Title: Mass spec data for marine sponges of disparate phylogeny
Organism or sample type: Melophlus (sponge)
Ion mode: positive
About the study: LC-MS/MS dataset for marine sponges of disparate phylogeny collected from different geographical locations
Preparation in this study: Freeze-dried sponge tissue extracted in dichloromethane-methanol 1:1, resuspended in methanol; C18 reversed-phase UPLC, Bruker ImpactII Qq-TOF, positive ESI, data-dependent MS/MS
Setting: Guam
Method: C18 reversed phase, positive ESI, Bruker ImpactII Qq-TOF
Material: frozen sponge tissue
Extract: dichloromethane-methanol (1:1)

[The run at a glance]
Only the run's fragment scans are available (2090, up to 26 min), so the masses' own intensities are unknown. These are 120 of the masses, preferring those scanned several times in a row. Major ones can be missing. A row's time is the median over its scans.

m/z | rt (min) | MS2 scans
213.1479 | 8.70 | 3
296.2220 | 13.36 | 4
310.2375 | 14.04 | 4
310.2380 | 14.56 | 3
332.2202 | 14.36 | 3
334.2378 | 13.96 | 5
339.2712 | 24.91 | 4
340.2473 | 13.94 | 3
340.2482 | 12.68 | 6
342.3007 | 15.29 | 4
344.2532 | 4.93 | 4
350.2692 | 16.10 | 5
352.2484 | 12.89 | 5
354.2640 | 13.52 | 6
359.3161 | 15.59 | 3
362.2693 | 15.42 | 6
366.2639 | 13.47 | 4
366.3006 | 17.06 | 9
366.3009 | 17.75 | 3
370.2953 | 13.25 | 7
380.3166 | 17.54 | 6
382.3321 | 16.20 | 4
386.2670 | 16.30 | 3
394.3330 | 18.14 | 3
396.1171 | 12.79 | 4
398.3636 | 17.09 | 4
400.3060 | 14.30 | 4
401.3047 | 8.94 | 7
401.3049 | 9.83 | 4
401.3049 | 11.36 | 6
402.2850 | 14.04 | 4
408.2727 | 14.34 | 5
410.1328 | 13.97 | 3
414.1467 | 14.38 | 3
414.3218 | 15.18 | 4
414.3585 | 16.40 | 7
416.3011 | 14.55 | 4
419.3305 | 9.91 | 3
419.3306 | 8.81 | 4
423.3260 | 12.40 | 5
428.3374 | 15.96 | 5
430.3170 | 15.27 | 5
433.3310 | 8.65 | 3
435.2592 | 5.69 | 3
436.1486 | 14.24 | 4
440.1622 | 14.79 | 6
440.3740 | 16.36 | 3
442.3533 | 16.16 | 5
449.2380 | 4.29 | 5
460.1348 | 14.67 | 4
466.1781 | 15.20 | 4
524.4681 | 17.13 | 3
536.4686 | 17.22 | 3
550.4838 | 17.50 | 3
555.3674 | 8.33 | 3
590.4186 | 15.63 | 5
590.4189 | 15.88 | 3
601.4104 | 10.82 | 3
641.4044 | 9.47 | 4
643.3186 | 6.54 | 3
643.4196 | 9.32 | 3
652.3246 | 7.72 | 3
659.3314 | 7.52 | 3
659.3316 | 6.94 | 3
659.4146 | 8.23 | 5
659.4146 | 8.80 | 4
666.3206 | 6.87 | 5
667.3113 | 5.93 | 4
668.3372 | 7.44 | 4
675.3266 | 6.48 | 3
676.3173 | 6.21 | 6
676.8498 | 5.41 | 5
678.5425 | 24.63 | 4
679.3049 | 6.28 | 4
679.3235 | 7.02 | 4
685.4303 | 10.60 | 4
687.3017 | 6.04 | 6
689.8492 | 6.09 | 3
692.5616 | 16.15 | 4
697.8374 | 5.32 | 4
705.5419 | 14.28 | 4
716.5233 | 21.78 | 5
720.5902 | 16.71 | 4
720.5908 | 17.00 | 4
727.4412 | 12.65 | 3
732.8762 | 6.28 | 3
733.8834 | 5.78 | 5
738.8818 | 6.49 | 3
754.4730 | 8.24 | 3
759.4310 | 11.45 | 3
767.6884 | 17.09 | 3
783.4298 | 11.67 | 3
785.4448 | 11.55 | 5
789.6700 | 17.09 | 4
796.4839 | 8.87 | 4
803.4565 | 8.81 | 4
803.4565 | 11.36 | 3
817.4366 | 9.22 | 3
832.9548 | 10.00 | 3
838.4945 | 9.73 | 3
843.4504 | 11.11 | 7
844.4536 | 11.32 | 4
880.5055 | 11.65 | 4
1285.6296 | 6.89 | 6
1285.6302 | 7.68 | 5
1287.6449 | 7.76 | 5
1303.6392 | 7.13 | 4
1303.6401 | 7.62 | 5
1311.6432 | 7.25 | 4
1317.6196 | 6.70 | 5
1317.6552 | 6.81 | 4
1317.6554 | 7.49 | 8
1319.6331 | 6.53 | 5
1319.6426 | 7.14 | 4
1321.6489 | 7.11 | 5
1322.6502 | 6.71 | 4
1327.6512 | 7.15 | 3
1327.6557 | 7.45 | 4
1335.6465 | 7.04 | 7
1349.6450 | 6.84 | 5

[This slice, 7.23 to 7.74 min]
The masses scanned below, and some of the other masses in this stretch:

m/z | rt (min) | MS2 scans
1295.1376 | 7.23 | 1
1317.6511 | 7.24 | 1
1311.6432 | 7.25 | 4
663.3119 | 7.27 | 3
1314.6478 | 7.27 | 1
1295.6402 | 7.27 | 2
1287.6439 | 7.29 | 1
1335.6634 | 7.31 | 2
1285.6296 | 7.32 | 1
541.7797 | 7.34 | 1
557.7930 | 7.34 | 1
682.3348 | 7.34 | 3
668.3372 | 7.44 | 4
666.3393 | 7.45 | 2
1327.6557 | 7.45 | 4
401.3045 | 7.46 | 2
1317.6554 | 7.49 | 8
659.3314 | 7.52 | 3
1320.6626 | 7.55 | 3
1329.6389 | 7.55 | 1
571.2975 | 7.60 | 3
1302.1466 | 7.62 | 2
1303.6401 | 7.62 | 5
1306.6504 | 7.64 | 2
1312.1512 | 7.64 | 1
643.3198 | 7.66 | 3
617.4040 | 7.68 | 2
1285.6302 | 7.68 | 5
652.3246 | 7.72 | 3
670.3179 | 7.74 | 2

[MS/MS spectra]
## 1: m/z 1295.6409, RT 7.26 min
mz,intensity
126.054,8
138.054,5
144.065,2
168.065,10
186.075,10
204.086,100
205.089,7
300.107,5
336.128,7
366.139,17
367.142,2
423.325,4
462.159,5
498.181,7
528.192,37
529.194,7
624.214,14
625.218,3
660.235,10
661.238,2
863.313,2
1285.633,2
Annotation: Tentatively Sarasinoside G, CC(=O)NC1C(OC2COC(OC3CCC4(C)C5=CCC6(C)C(C(C)CC(=O)C=C(C)C)CCC6(C)C5CCC4C3(C)C)C(OC3OC(COC4OCC(O)C(O)C4OC4OC(CO)C(O)C(O)C4O)C(O)C(O)C3NC(C)=O)C2O)OC(CO)C(O)C1O or a related isomer (C62H100N2O25, [M+Na]+). Another ion of the same compound would help confirm this.
Annotated peaks:
- 168.065 C8H10NO3+
- 138.054 C7H8NO2+

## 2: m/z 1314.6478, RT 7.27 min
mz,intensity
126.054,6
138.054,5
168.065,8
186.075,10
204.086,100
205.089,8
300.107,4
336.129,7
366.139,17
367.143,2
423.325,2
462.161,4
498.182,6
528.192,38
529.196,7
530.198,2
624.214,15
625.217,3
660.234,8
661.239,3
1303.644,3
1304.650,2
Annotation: Tentative composition C63H100N3O26+. Another ion of the same compound would help confirm this.
Annotated peaks:
- 366.139 C14H24NO10+
- 336.129 C13H22NO9+
- 204.086 C8H14NO5+
- 186.075 C8H12NO4+
- 168.065 C8H10NO3+
- 138.054 C7H8NO2+

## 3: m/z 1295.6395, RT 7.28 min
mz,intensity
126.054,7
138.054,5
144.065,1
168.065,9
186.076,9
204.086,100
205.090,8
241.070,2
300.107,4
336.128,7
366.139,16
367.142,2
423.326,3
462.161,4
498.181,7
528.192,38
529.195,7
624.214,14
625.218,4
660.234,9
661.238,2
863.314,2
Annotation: Tentatively Sarasinoside G, CC(=O)NC1C(OC2COC(OC3CCC4(C)C5=CCC6(C)C(C(C)CC(=O)C=C(C)C)CCC6(C)C5CCC4C3(C)C)C(OC3OC(COC4OCC(O)C(O)C4OC4OC(CO)C(O)C(O)C4O)C(O)C(O)C3NC(C)=O)C2O)OC(CO)C(O)C1O or a related isomer (C62H100N2O25, [M+Na]+). Another ion of the same compound would help confirm this.
Annotated peaks:
- 186.076 C8H12NO4+
- 168.065 C8H10NO3+
- 138.054 C7H8NO2+

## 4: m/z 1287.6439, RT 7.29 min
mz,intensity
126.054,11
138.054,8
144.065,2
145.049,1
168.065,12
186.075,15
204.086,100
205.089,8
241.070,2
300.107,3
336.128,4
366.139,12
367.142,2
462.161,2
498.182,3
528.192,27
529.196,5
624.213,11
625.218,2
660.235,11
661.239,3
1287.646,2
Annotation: Tentatively Sarasinoside M, CC(=O)NC1C(OC2COC(OC3CCC4(C)C5=CCC6(C)C(=C(CCC4C3(C)C)O5)CCC6C(C)CC(=O)C=C(C)C)C(OC3OC(COC4OC(CO)C(O)C(O)C4OC4OC(CO)C(O)C(O)C4O)C(O)C(O)C3NC(C)=O)C2O)OC(CO)C(O)C1O or a related isomer (C62H98N2O27, [M+H-H2O]+). The selected precursor is its M+2 isotope peak.

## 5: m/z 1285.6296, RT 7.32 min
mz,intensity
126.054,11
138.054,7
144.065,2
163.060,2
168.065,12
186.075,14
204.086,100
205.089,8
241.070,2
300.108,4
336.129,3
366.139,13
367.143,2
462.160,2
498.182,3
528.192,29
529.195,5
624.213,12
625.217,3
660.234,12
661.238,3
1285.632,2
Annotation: Tentatively Sarasinoside M, CC(=O)NC1C(OC2COC(OC3CCC4(C)C5=CCC6(C)C(=C(CCC4C3(C)C)O5)CCC6C(C)CC(=O)C=C(C)C)C(OC3OC(COC4OC(CO)C(O)C(O)C4OC4OC(CO)C(O)C(O)C4O)C(O)C(O)C3NC(C)=O)C2O)OC(CO)C(O)C1O or a related isomer (C62H98N2O27, [M+H-H2O]+).
Annotated peaks:
- 1285.632 C62H97N2O26+ (precursor)
- 366.139 C14H24NO10+
- 300.108 C13H18NO7+
- 204.086 C8H14NO5+
- 186.075 C8H12NO4+
- 168.065 C8H10NO3+
- 138.054 C7H8NO2+

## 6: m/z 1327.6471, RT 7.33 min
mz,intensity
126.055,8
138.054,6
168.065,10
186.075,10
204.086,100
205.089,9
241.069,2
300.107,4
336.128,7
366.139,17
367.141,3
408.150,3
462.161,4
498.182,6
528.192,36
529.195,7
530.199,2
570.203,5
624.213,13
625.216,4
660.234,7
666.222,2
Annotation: Likely formula C62H100N2O27 ([M+Na]+, ion C62H100N2NaO27+). Another ion of the same compound would help confirm this.
Annotated peaks:
- 186.075 C8H12NO4+
- 168.065 C8H10NO3+
- 138.054 C7H8NO2+

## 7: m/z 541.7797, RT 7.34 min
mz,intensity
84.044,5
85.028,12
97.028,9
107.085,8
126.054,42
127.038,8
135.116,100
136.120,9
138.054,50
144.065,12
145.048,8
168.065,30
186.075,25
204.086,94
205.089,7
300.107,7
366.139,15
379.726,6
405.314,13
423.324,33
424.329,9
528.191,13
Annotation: Fragments with one fitting formula: 85.028 C4H5O2+, 84.044 C4H6NO+.

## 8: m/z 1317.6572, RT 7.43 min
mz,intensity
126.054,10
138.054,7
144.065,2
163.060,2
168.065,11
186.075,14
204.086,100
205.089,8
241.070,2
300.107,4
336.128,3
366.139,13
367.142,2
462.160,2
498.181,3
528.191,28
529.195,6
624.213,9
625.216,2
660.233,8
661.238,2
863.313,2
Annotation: [M+H-H2O]+ of C63H102N2O28; probably Sarasinoside H2/I2, COC1CC(C(C)CC(=O)C=C(C)C)C2(C)CCC3(O)C(=C12)CCC1C(C)(C)C(OC2OCC(OC4OC(CO)C(O)C(O)C4NC(C)=O)C(O)C2OC2OC(COC4OC(CO)C(O)C(O)C4OC4OC(CO)C(O)C(O)C4O)C(O)C(O)C2NC(C)=O)CCC13C or a near isomer. Likely class: Steroids and steroid derivatives.
Annotated peaks:
- 366.139 C14H24NO10+
- 204.086 C8H14NO5+
- 186.075 C8H12NO4+
- 168.065 C8H10NO3+
- 138.054 C7H8NO2+
Structure candidates for C63H102N2O28 [M+H-H2O]+, most likely first:
- Sarasinoside H2/I2, COC1CC(C(C)CC(=O)C=C(C)C)C2(C)CCC3(O)C(=C12)CCC1C(C)(C)C(OC2OCC(OC4OC(CO)C(O)C(O)C4NC(C)=O)C(O)C2OC2OC(COC4OC(CO)C(O)C(O)C4OC4OC(CO)C(O)C(O)C4O)C(O)C(O)C2NC(C)=O)CCC13C (11%)
- something else (89%)

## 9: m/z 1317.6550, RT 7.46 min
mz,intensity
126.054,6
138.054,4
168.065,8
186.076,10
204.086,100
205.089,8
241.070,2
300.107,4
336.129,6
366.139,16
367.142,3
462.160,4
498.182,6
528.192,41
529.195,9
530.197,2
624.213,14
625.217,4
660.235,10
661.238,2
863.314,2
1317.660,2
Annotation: [M+H-H2O]+ of C63H102N2O28; probably Sarasinoside H2/I2, COC1CC(C(C)CC(=O)C=C(C)C)C2(C)CCC3(O)C(=C12)CCC1C(C)(C)C(OC2OCC(OC4OC(CO)C(O)C(O)C4NC(C)=O)C(O)C2OC2OC(COC4OC(CO)C(O)C(O)C4OC4OC(CO)C(O)C(O)C4O)C(O)C(O)C2NC(C)=O)CCC13C or a near isomer. Likely class: Steroids and steroid derivatives.
Annotated peaks:
- 1317.660 C63H101N2O27+ (precursor)
- 366.139 C14H24NO10+
- 336.129 C13H22NO9+
- 300.107 C13H18NO7+
- 204.086 C8H14NO5+
- 186.076 C8H12NO4+
- 168.065 C8H10NO3+
Structure candidates for C63H102N2O28 [M+H-H2O]+, most likely first:
- Sarasinoside H2/I2, COC1CC(C(C)CC(=O)C=C(C)C)C2(C)CCC3(O)C(=C12)CCC1C(C)(C)C(OC2OCC(OC4OC(CO)C(O)C(O)C4NC(C)=O)C(O)C2OC2OC(COC4OC(CO)C(O)C(O)C4OC4OC(CO)C(O)C(O)C4O)C(O)C(O)C2NC(C)=O)CCC13C (11%)
- something else (89%)

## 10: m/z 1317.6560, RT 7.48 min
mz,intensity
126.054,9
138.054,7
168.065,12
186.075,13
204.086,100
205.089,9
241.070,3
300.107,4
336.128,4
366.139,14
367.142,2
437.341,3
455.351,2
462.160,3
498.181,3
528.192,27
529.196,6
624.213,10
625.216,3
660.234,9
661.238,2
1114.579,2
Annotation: [M+H-H2O]+ of C63H102N2O28; probably Sarasinoside H2/I2, COC1CC(C(C)CC(=O)C=C(C)C)C2(C)CCC3(O)C(=C12)CCC1C(C)(C)C(OC2OCC(OC4OC(CO)C(O)C(O)C4NC(C)=O)C(O)C2OC2OC(COC4OC(CO)C(O)C(O)C4OC4OC(CO)C(O)C(O)C4O)C(O)C(O)C2NC(C)=O)CCC13C or a near isomer. Likely class: Steroids and steroid derivatives.
Annotated peaks:
- 366.139 C14H24NO10+
- 204.086 C8H14NO5+
- 186.075 C8H12NO4+
- 168.065 C8H10NO3+
- 138.054 C7H8NO2+
Structure candidates for C63H102N2O28 [M+H-H2O]+, most likely first:
- Sarasinoside H2/I2, COC1CC(C(C)CC(=O)C=C(C)C)C2(C)CCC3(O)C(=C12)CCC1C(C)(C)C(OC2OCC(OC4OC(CO)C(O)C(O)C4NC(C)=O)C(O)C2OC2OC(COC4OC(CO)C(O)C(O)C4OC4OC(CO)C(O)C(O)C4O)C(O)C(O)C2NC(C)=O)CCC13C (11%)
- something else (89%)

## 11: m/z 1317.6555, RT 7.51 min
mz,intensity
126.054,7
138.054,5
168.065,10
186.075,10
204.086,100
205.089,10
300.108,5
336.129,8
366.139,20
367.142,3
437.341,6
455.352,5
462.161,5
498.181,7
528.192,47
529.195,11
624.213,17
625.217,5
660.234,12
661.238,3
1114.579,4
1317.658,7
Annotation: [M+H-H2O]+ of C63H102N2O28; probably Sarasinoside H2/I2, COC1CC(C(C)CC(=O)C=C(C)C)C2(C)CCC3(O)C(=C12)CCC1C(C)(C)C(OC2OCC(OC4OC(CO)C(O)C(O)C4NC(C)=O)C(O)C2OC2OC(COC4OC(CO)C(O)C(O)C4OC4OC(CO)C(O)C(O)C4O)C(O)C(O)C2NC(C)=O)CCC13C or a near isomer. Likely class: Steroids and steroid derivatives.
Annotated peaks:
- 1317.658 C63H101N2O27+ (precursor)
- 462.161 C19H28NO12+
- 437.341 C30H45O2+
- 366.139 C14H24NO10+
- 336.129 C13H22NO9+
- 300.108 C13H18NO7+
- 204.086 C8H14NO5+
- 186.075 C8H12NO4+
- 168.065 C8H10NO3+
- 138.054 C7H8NO2+
Structure candidates for C63H102N2O28 [M+H-H2O]+, most likely first:
- Sarasinoside H2/I2, COC1CC(C(C)CC(=O)C=C(C)C)C2(C)CCC3(O)C(=C12)CCC1C(C)(C)C(OC2OCC(OC4OC(CO)C(O)C(O)C4NC(C)=O)C(O)C2OC2OC(COC4OC(CO)C(O)C(O)C4OC4OC(CO)C(O)C(O)C4O)C(O)C(O)C2NC(C)=O)CCC13C (11%)
- something else (89%)

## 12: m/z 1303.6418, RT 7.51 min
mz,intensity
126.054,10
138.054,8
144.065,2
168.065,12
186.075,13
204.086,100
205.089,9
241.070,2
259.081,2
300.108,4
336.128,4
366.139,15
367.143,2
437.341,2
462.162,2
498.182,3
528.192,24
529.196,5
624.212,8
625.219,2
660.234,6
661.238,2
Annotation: Tentatively Sarasinoside M, CC(=O)NC1C(OC2COC(OC3CCC4(C)C5=CCC6(C)C(=C(CCC4C3(C)C)O5)CCC6C(C)CC(=O)C=C(C)C)C(OC3OC(COC4OC(CO)C(O)C(O)C4OC4OC(CO)C(O)C(O)C4O)C(O)C(O)C3NC(C)=O)C2O)OC(CO)C(O)C1O or a related isomer (C62H98N2O27, [M+H]+).
Annotated peaks:
- 366.139 C14H24NO10+
- 204.086 C8H14NO5+
- 186.075 C8H12NO4+
- 168.065 C8H10NO3+
- 138.054 C7H8NO2+
Structure candidates, most likely first:
- Sarasinoside M, CC(=O)NC1C(OC2COC(OC3CCC4(C)C5=CCC6(C)C(=C(CCC4C3(C)C)O5)CCC6C(C)CC(=O)C=C(C)C)C(OC3OC(COC4OC(CO)C(O)C(O)C4OC4OC(CO)C(O)C(O)C4O)C(O)C(O)C3NC(C)=O)C2O)OC(CO)C(O)C1O as [M+H]+ (7%)
- Sarasinoside H1/I1/O/P/Q/R, CC(=O)NC1C(OC2COC(OC3CCC4(C)C(CCC5=C6C(O)CC(C(C)CC(=O)C=C(C)C)C6(C)CCC54O)C3(C)C)C(OC3OC(COC4OC(CO)C(O)C(O)C4OC4OC(CO)C(O)C(O)C4O)C(O)C(O)C3NC(C)=O)C2O)OC(CO)C(O)C1O as [M+H-H2O]+ (5%)
- something else (88%)

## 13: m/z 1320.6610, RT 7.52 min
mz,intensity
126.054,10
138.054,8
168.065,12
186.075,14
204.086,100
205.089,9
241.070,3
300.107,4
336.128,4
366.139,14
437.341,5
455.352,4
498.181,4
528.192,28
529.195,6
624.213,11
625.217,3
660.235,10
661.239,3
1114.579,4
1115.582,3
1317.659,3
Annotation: Appears at about the same time as scan 12, and together they fit one molecule, C62H98N2O27, as [M+H]+ there and [M+NH4]+ here. Going by this scan only: Tentative composition C63H102NO28+.
Annotated peaks:
- 455.352 C30H47O3+
- 437.341 C30H45O2+
- 366.139 C14H24NO10+
- 204.086 C8H14NO5+
- 186.075 C8H12NO4+
- 168.065 C8H10NO3+
- 138.054 C7H8NO2+

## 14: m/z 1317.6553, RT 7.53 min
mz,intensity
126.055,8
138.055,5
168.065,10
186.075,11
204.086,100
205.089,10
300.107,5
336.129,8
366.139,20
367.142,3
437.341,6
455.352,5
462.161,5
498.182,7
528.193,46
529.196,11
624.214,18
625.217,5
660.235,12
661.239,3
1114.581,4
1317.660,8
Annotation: [M+H-H2O]+ of C63H102N2O28; probably Sarasinoside H2/I2, COC1CC(C(C)CC(=O)C=C(C)C)C2(C)CCC3(O)C(=C12)CCC1C(C)(C)C(OC2OCC(OC4OC(CO)C(O)C(O)C4NC(C)=O)C(O)C2OC2OC(COC4OC(CO)C(O)C(O)C4OC4OC(CO)C(O)C(O)C4O)C(O)C(O)C2NC(C)=O)CCC13C or a near isomer. Likely class: Steroids and steroid derivatives.
Annotated peaks:
- 1317.660 C63H101N2O27+ (precursor)
- 462.161 C19H28NO12+
- 455.352 C30H47O3+
- 437.341 C30H45O2+
- 366.139 C14H24NO10+
- 336.129 C13H22NO9+
- 300.107 C13H18NO7+
- 204.086 C8H14NO5+
- 186.075 C8H12NO4+
- 168.065 C8H10NO3+
- 138.055 C7H8NO2+
Structure candidates for C63H102N2O28 [M+H-H2O]+, most likely first:
- Sarasinoside H2/I2, COC1CC(C(C)CC(=O)C=C(C)C)C2(C)CCC3(O)C(=C12)CCC1C(C)(C)C(OC2OCC(OC4OC(CO)C(O)C(O)C4NC(C)=O)C(O)C2OC2OC(COC4OC(CO)C(O)C(O)C4OC4OC(CO)C(O)C(O)C4O)C(O)C(O)C2NC(C)=O)CCC13C (11%)
- something else (89%)

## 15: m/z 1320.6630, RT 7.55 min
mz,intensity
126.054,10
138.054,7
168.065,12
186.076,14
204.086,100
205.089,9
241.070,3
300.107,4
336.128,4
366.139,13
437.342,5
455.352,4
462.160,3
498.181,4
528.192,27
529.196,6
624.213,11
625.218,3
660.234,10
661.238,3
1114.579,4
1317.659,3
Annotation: Appears at about the same time as scan 12, and together they fit one molecule, C62H98N2O27, as [M+H]+ there and [M+NH4]+ here. From this scan alone: Tentative composition C63H102NO28+.
Annotated peaks:
- 455.352 C30H47O3+
- 437.342 C30H45O2+
- 366.139 C14H24NO10+
- 336.128 C13H22NO9+
- 300.107 C13H18NO7+
- 204.086 C8H14NO5+
- 186.076 C8H12NO4+
- 168.065 C8H10NO3+
- 138.054 C7H8NO2+

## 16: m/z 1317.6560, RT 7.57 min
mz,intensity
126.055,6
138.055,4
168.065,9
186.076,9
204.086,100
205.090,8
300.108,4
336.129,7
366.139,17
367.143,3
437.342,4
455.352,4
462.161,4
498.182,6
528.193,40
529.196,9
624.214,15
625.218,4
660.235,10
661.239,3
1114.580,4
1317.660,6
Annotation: [M+H-H2O]+ of C63H102N2O28; probably Sarasinoside H2/I2, COC1CC(C(C)CC(=O)C=C(C)C)C2(C)CCC3(O)C(=C12)CCC1C(C)(C)C(OC2OCC(OC4OC(CO)C(O)C(O)C4NC(C)=O)C(O)C2OC2OC(COC4OC(CO)C(O)C(O)C4OC4OC(CO)C(O)C(O)C4O)C(O)C(O)C2NC(C)=O)CCC13C or a near isomer. Likely class: Steroids and steroid derivatives.
Annotated peaks:
- 1317.660 C63H101N2O27+ (precursor)
- 462.161 C19H28NO12+
- 437.342 C30H45O2+
- 366.139 C14H24NO10+
- 336.129 C13H22NO9+
- 300.108 C13H18NO7+
- 204.086 C8H14NO5+
- 186.076 C8H12NO4+
- 168.065 C8H10NO3+
- 138.055 C7H8NO2+
Structure candidates for C63H102N2O28 [M+H-H2O]+, most likely first:
- Sarasinoside H2/I2, COC1CC(C(C)CC(=O)C=C(C)C)C2(C)CCC3(O)C(=C12)CCC1C(C)(C)C(OC2OCC(OC4OC(CO)C(O)C(O)C4NC(C)=O)C(O)C2OC2OC(COC4OC(CO)C(O)C(O)C4OC4OC(CO)C(O)C(O)C4O)C(O)C(O)C2NC(C)=O)CCC13C (11%)
- something else (89%)

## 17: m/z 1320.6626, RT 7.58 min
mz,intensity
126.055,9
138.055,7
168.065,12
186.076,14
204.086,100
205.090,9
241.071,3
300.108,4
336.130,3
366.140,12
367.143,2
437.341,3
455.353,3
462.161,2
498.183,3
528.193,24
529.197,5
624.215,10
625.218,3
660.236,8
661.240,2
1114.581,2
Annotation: Appears at about the same time as scan 12, and the two masses fit one molecule, C62H98N2O27, as [M+H]+ there and [M+NH4]+ here. Going by this scan only: Tentative composition C63H102NO28+.
Annotated peaks:
- 366.140 C14H24NO10+
- 204.086 C8H14NO5+
- 186.076 C8H12NO4+
- 168.065 C8H10NO3+
- 138.055 C7H8NO2+

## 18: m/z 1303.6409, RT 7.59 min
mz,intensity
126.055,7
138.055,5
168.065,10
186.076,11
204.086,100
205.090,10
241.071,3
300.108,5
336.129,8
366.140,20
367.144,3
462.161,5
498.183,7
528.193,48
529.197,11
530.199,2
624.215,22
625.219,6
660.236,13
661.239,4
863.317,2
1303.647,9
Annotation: Tentatively Sarasinoside M, CC(=O)NC1C(OC2COC(OC3CCC4(C)C5=CCC6(C)C(=C(CCC4C3(C)C)O5)CCC6C(C)CC(=O)C=C(C)C)C(OC3OC(COC4OC(CO)C(O)C(O)C4OC4OC(CO)C(O)C(O)C4O)C(O)C(O)C3NC(C)=O)C2O)OC(CO)C(O)C1O or a related isomer (C62H98N2O27, [M+H]+).
Annotated peaks:
- 1303.647 C62H99N2O27+ (precursor)
- 462.161 C19H28NO12+
- 366.140 C14H24NO10+
- 336.129 C13H22NO9+
- 300.108 C13H18NO7+
- 204.086 C8H14NO5+
- 186.076 C8H12NO4+
- 168.065 C8H10NO3+
- 138.055 C7H8NO2+
Structure candidates, most likely first:
- Sarasinoside M, CC(=O)NC1C(OC2COC(OC3CCC4(C)C5=CCC6(C)C(=C(CCC4C3(C)C)O5)CCC6C(C)CC(=O)C=C(C)C)C(OC3OC(COC4OC(CO)C(O)C(O)C4OC4OC(CO)C(O)C(O)C4O)C(O)C(O)C3NC(C)=O)C2O)OC(CO)C(O)C1O as [M+H]+ (7%)
- Sarasinoside H1/I1/O/P/Q/R, CC(=O)NC1C(OC2COC(OC3CCC4(C)C(CCC5=C6C(O)CC(C(C)CC(=O)C=C(C)C)C6(C)CCC54O)C3(C)C)C(OC3OC(COC4OC(CO)C(O)C(O)C4OC4OC(CO)C(O)C(O)C4O)C(O)C(O)C3NC(C)=O)C2O)OC(CO)C(O)C1O as [M+H-H2O]+ (5%)
- something else (88%)

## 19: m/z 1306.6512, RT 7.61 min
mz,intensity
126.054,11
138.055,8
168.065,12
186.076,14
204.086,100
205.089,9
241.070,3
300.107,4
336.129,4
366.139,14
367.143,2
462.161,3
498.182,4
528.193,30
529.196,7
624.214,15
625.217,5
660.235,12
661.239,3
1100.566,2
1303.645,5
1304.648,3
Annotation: Likely formula C61H96N2O27 ([M+NH4]+, ion C61H100N3O27+).
Annotated peaks:
- 366.139 C14H24NO10+
- 336.129 C13H22NO9+
- 300.107 C13H18NO7+
- 204.086 C8H14NO5+
- 186.076 C8H12NO4+
- 168.065 C8H10NO3+
- 138.055 C7H8NO2+

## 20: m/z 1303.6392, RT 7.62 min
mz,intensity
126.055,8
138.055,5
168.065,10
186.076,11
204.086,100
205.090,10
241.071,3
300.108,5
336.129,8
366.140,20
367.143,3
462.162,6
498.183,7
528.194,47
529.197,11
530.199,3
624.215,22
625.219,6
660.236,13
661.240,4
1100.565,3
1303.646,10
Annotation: Tentatively Sarasinoside M, CC(=O)NC1C(OC2COC(OC3CCC4(C)C5=CCC6(C)C(=C(CCC4C3(C)C)O5)CCC6C(C)CC(=O)C=C(C)C)C(OC3OC(COC4OC(CO)C(O)C(O)C4OC4OC(CO)C(O)C(O)C4O)C(O)C(O)C3NC(C)=O)C2O)OC(CO)C(O)C1O or a related isomer (C62H98N2O27, [M+H]+).
Annotated peaks:
- 1303.646 C62H99N2O27+ (precursor)
- 462.162 C19H28NO12+
- 366.140 C14H24NO10+
- 336.129 C13H22NO9+
- 300.108 C13H18NO7+
- 204.086 C8H14NO5+
- 186.076 C8H12NO4+
- 168.065 C8H10NO3+
- 138.055 C7H8NO2+
Structure candidates, most likely first:
- Sarasinoside M, CC(=O)NC1C(OC2COC(OC3CCC4(C)C5=CCC6(C)C(=C(CCC4C3(C)C)O5)CCC6C(C)CC(=O)C=C(C)C)C(OC3OC(COC4OC(CO)C(O)C(O)C4OC4OC(CO)C(O)C(O)C4O)C(O)C(O)C3NC(C)=O)C2O)OC(CO)C(O)C1O as [M+H]+ (7%)
- Sarasinoside H1/I1/O/P/Q/R, CC(=O)NC1C(OC2COC(OC3CCC4(C)C(CCC5=C6C(O)CC(C(C)CC(=O)C=C(C)C)C6(C)CCC54O)C3(C)C)C(OC3OC(COC4OC(CO)C(O)C(O)C4OC4OC(CO)C(O)C(O)C4O)C(O)C(O)C3NC(C)=O)C2O)OC(CO)C(O)C1O as [M+H-H2O]+ (5%)
- something else (88%)

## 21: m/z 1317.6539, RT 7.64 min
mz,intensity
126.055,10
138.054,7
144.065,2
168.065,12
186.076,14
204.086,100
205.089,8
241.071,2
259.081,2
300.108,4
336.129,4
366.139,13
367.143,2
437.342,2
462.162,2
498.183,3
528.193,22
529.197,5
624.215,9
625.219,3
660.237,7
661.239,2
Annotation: [M+H-H2O]+ of C63H102N2O28; probably Sarasinoside H2/I2, COC1CC(C(C)CC(=O)C=C(C)C)C2(C)CCC3(O)C(=C12)CCC1C(C)(C)C(OC2OCC(OC4OC(CO)C(O)C(O)C4NC(C)=O)C(O)C2OC2OC(COC4OC(CO)C(O)C(O)C4OC4OC(CO)C(O)C(O)C4O)C(O)C(O)C2NC(C)=O)CCC13C or a near isomer. Likely class: Steroids and steroid derivatives.
Annotated peaks:
- 366.139 C14H24NO10+
- 300.108 C13H18NO7+
- 204.086 C8H14NO5+
- 186.076 C8H12NO4+
- 168.065 C8H10NO3+
- 138.054 C7H8NO2+
Structure candidates for C63H102N2O28 [M+H-H2O]+, most likely first:
- Sarasinoside H2/I2, COC1CC(C(C)CC(=O)C=C(C)C)C2(C)CCC3(O)C(=C12)CCC1C(C)(C)C(OC2OCC(OC4OC(CO)C(O)C(O)C4NC(C)=O)C(O)C2OC2OC(COC4OC(CO)C(O)C(O)C4OC4OC(CO)C(O)C(O)C4O)C(O)C(O)C2NC(C)=O)CCC13C (11%)
- something else (89%)

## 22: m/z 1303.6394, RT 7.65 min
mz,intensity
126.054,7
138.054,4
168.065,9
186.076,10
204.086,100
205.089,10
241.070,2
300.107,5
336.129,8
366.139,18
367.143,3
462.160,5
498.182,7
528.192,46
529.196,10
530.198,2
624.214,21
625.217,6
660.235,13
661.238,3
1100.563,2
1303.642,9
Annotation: Tentatively Sarasinoside M, CC(=O)NC1C(OC2COC(OC3CCC4(C)C5=CCC6(C)C(=C(CCC4C3(C)C)O5)CCC6C(C)CC(=O)C=C(C)C)C(OC3OC(COC4OC(CO)C(O)C(O)C4OC4OC(CO)C(O)C(O)C4O)C(O)C(O)C3NC(C)=O)C2O)OC(CO)C(O)C1O or a related isomer (C62H98N2O27, [M+H]+).
Annotated peaks:
- 1303.642 C62H99N2O27+ (precursor)
- 462.160 C19H28NO12+
- 366.139 C14H24NO10+
- 336.129 C13H22NO9+
- 300.107 C13H18NO7+
- 204.086 C8H14NO5+
- 186.076 C8H12NO4+
- 168.065 C8H10NO3+
- 138.054 C7H8NO2+
Structure candidates, most likely first:
- Sarasinoside M, CC(=O)NC1C(OC2COC(OC3CCC4(C)C5=CCC6(C)C(=C(CCC4C3(C)C)O5)CCC6C(C)CC(=O)C=C(C)C)C(OC3OC(COC4OC(CO)C(O)C(O)C4OC4OC(CO)C(O)C(O)C4O)C(O)C(O)C3NC(C)=O)C2O)OC(CO)C(O)C1O as [M+H]+ (7%)
- Sarasinoside H1/I1/O/P/Q/R, CC(=O)NC1C(OC2COC(OC3CCC4(C)C(CCC5=C6C(O)CC(C(C)CC(=O)C=C(C)C)C6(C)CCC54O)C3(C)C)C(OC3OC(COC4OC(CO)C(O)C(O)C4OC4OC(CO)C(O)C(O)C4O)C(O)C(O)C3NC(C)=O)C2O)OC(CO)C(O)C1O as [M+H-H2O]+ (5%)
- something else (88%)

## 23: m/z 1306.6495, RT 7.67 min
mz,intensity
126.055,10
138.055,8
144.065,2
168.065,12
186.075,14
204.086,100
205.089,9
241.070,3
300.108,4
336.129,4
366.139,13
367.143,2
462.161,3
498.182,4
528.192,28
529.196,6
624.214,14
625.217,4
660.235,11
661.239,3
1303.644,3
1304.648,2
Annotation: Likely formula C61H96N2O27 ([M+NH4]+, ion C61H100N3O27+).
Annotated peaks:
- 366.139 C14H24NO10+
- 204.086 C8H14NO5+
- 186.075 C8H12NO4+
- 168.065 C8H10NO3+
- 138.055 C7H8NO2+

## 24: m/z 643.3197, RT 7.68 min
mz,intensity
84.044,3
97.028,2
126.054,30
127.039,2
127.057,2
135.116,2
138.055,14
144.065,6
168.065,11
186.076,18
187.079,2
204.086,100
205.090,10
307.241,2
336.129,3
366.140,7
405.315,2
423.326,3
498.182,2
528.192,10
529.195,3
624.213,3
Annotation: Not annotated.

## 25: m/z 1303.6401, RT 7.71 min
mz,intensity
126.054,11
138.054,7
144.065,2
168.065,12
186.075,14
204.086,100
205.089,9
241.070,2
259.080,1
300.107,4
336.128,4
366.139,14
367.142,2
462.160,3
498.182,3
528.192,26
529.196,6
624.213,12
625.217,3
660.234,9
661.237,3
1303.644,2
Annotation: Tentatively Sarasinoside M, CC(=O)NC1C(OC2COC(OC3CCC4(C)C5=CCC6(C)C(=C(CCC4C3(C)C)O5)CCC6C(C)CC(=O)C=C(C)C)C(OC3OC(COC4OC(CO)C(O)C(O)C4OC4OC(CO)C(O)C(O)C4O)C(O)C(O)C3NC(C)=O)C2O)OC(CO)C(O)C1O or a related isomer (C62H98N2O27, [M+H]+).
Annotated peaks:
- 1303.644 C62H99N2O27+ (precursor)
- 366.139 C14H24NO10+
- 336.128 C13H22NO9+
- 204.086 C8H14NO5+
- 186.075 C8H12NO4+
- 168.065 C8H10NO3+
- 138.054 C7H8NO2+
Structure candidates, most likely first:
- Sarasinoside M, CC(=O)NC1C(OC2COC(OC3CCC4(C)C5=CCC6(C)C(=C(CCC4C3(C)C)O5)CCC6C(C)CC(=O)C=C(C)C)C(OC3OC(COC4OC(CO)C(O)C(O)C4OC4OC(CO)C(O)C(O)C4O)C(O)C(O)C3NC(C)=O)C2O)OC(CO)C(O)C1O as [M+H]+ (7%)
- Sarasinoside H1/I1/O/P/Q/R, CC(=O)NC1C(OC2COC(OC3CCC4(C)C(CCC5=C6C(O)CC(C(C)CC(=O)C=C(C)C)C6(C)CCC54O)C3(C)C)C(OC3OC(COC4OC(CO)C(O)C(O)C4OC4OC(CO)C(O)C(O)C4O)C(O)C(O)C3NC(C)=O)C2O)OC(CO)C(O)C1O as [M+H-H2O]+ (5%)
- something else (88%)

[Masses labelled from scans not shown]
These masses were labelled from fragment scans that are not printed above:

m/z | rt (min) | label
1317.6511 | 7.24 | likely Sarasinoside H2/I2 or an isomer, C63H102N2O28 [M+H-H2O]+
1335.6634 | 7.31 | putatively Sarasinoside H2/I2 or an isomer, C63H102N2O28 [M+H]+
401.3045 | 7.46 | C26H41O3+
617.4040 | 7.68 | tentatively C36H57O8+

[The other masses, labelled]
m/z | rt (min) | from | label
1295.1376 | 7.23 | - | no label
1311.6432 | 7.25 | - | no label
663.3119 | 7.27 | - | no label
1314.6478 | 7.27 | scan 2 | tentatively C63H100N3O26+
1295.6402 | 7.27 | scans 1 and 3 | tentatively Sarasinoside G or an isomer, C62H100N2O25 [M+Na]+
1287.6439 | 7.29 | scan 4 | perhaps an isotope peak of C62H97N2O26+
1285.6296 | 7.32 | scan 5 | tentatively Sarasinoside M or an isomer, C62H98N2O27 [M+H-H2O]+
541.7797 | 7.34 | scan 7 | no label
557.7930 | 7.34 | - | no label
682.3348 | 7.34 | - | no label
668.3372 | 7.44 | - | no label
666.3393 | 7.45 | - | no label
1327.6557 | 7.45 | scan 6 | probably C62H100N2O27 [M+Na]+
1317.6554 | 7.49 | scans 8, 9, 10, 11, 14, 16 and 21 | likely Sarasinoside H2/I2 or an isomer, C63H102N2O28 [M+H-H2O]+
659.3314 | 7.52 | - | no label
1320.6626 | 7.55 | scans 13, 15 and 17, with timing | tentatively C63H102NO28+, though it may just be [M+NH4]+ of the molecule that gives 1303.6401 (tentatively Sarasinoside M or an isomer)
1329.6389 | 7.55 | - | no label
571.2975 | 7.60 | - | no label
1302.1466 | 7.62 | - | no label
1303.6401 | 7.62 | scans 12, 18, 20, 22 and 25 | tentatively Sarasinoside M or an isomer, C62H98N2O27 [M+H]+
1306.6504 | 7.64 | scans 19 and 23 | probably C61H96N2O27 [M+NH4]+
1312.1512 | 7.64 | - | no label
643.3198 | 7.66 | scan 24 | no label
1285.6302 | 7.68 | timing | probably [M+H-H2O]+ of the molecule that gives 1303.6401 (tentatively Sarasinoside M or an isomer)
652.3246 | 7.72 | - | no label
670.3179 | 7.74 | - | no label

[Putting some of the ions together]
- At 7.62 min, 2 masses probably come from one molecule, tentatively Sarasinoside M or an isomer (C62H98N2O27): 1303.6401 [M+H]+ and 1285.6302 [M+H-H2O]+.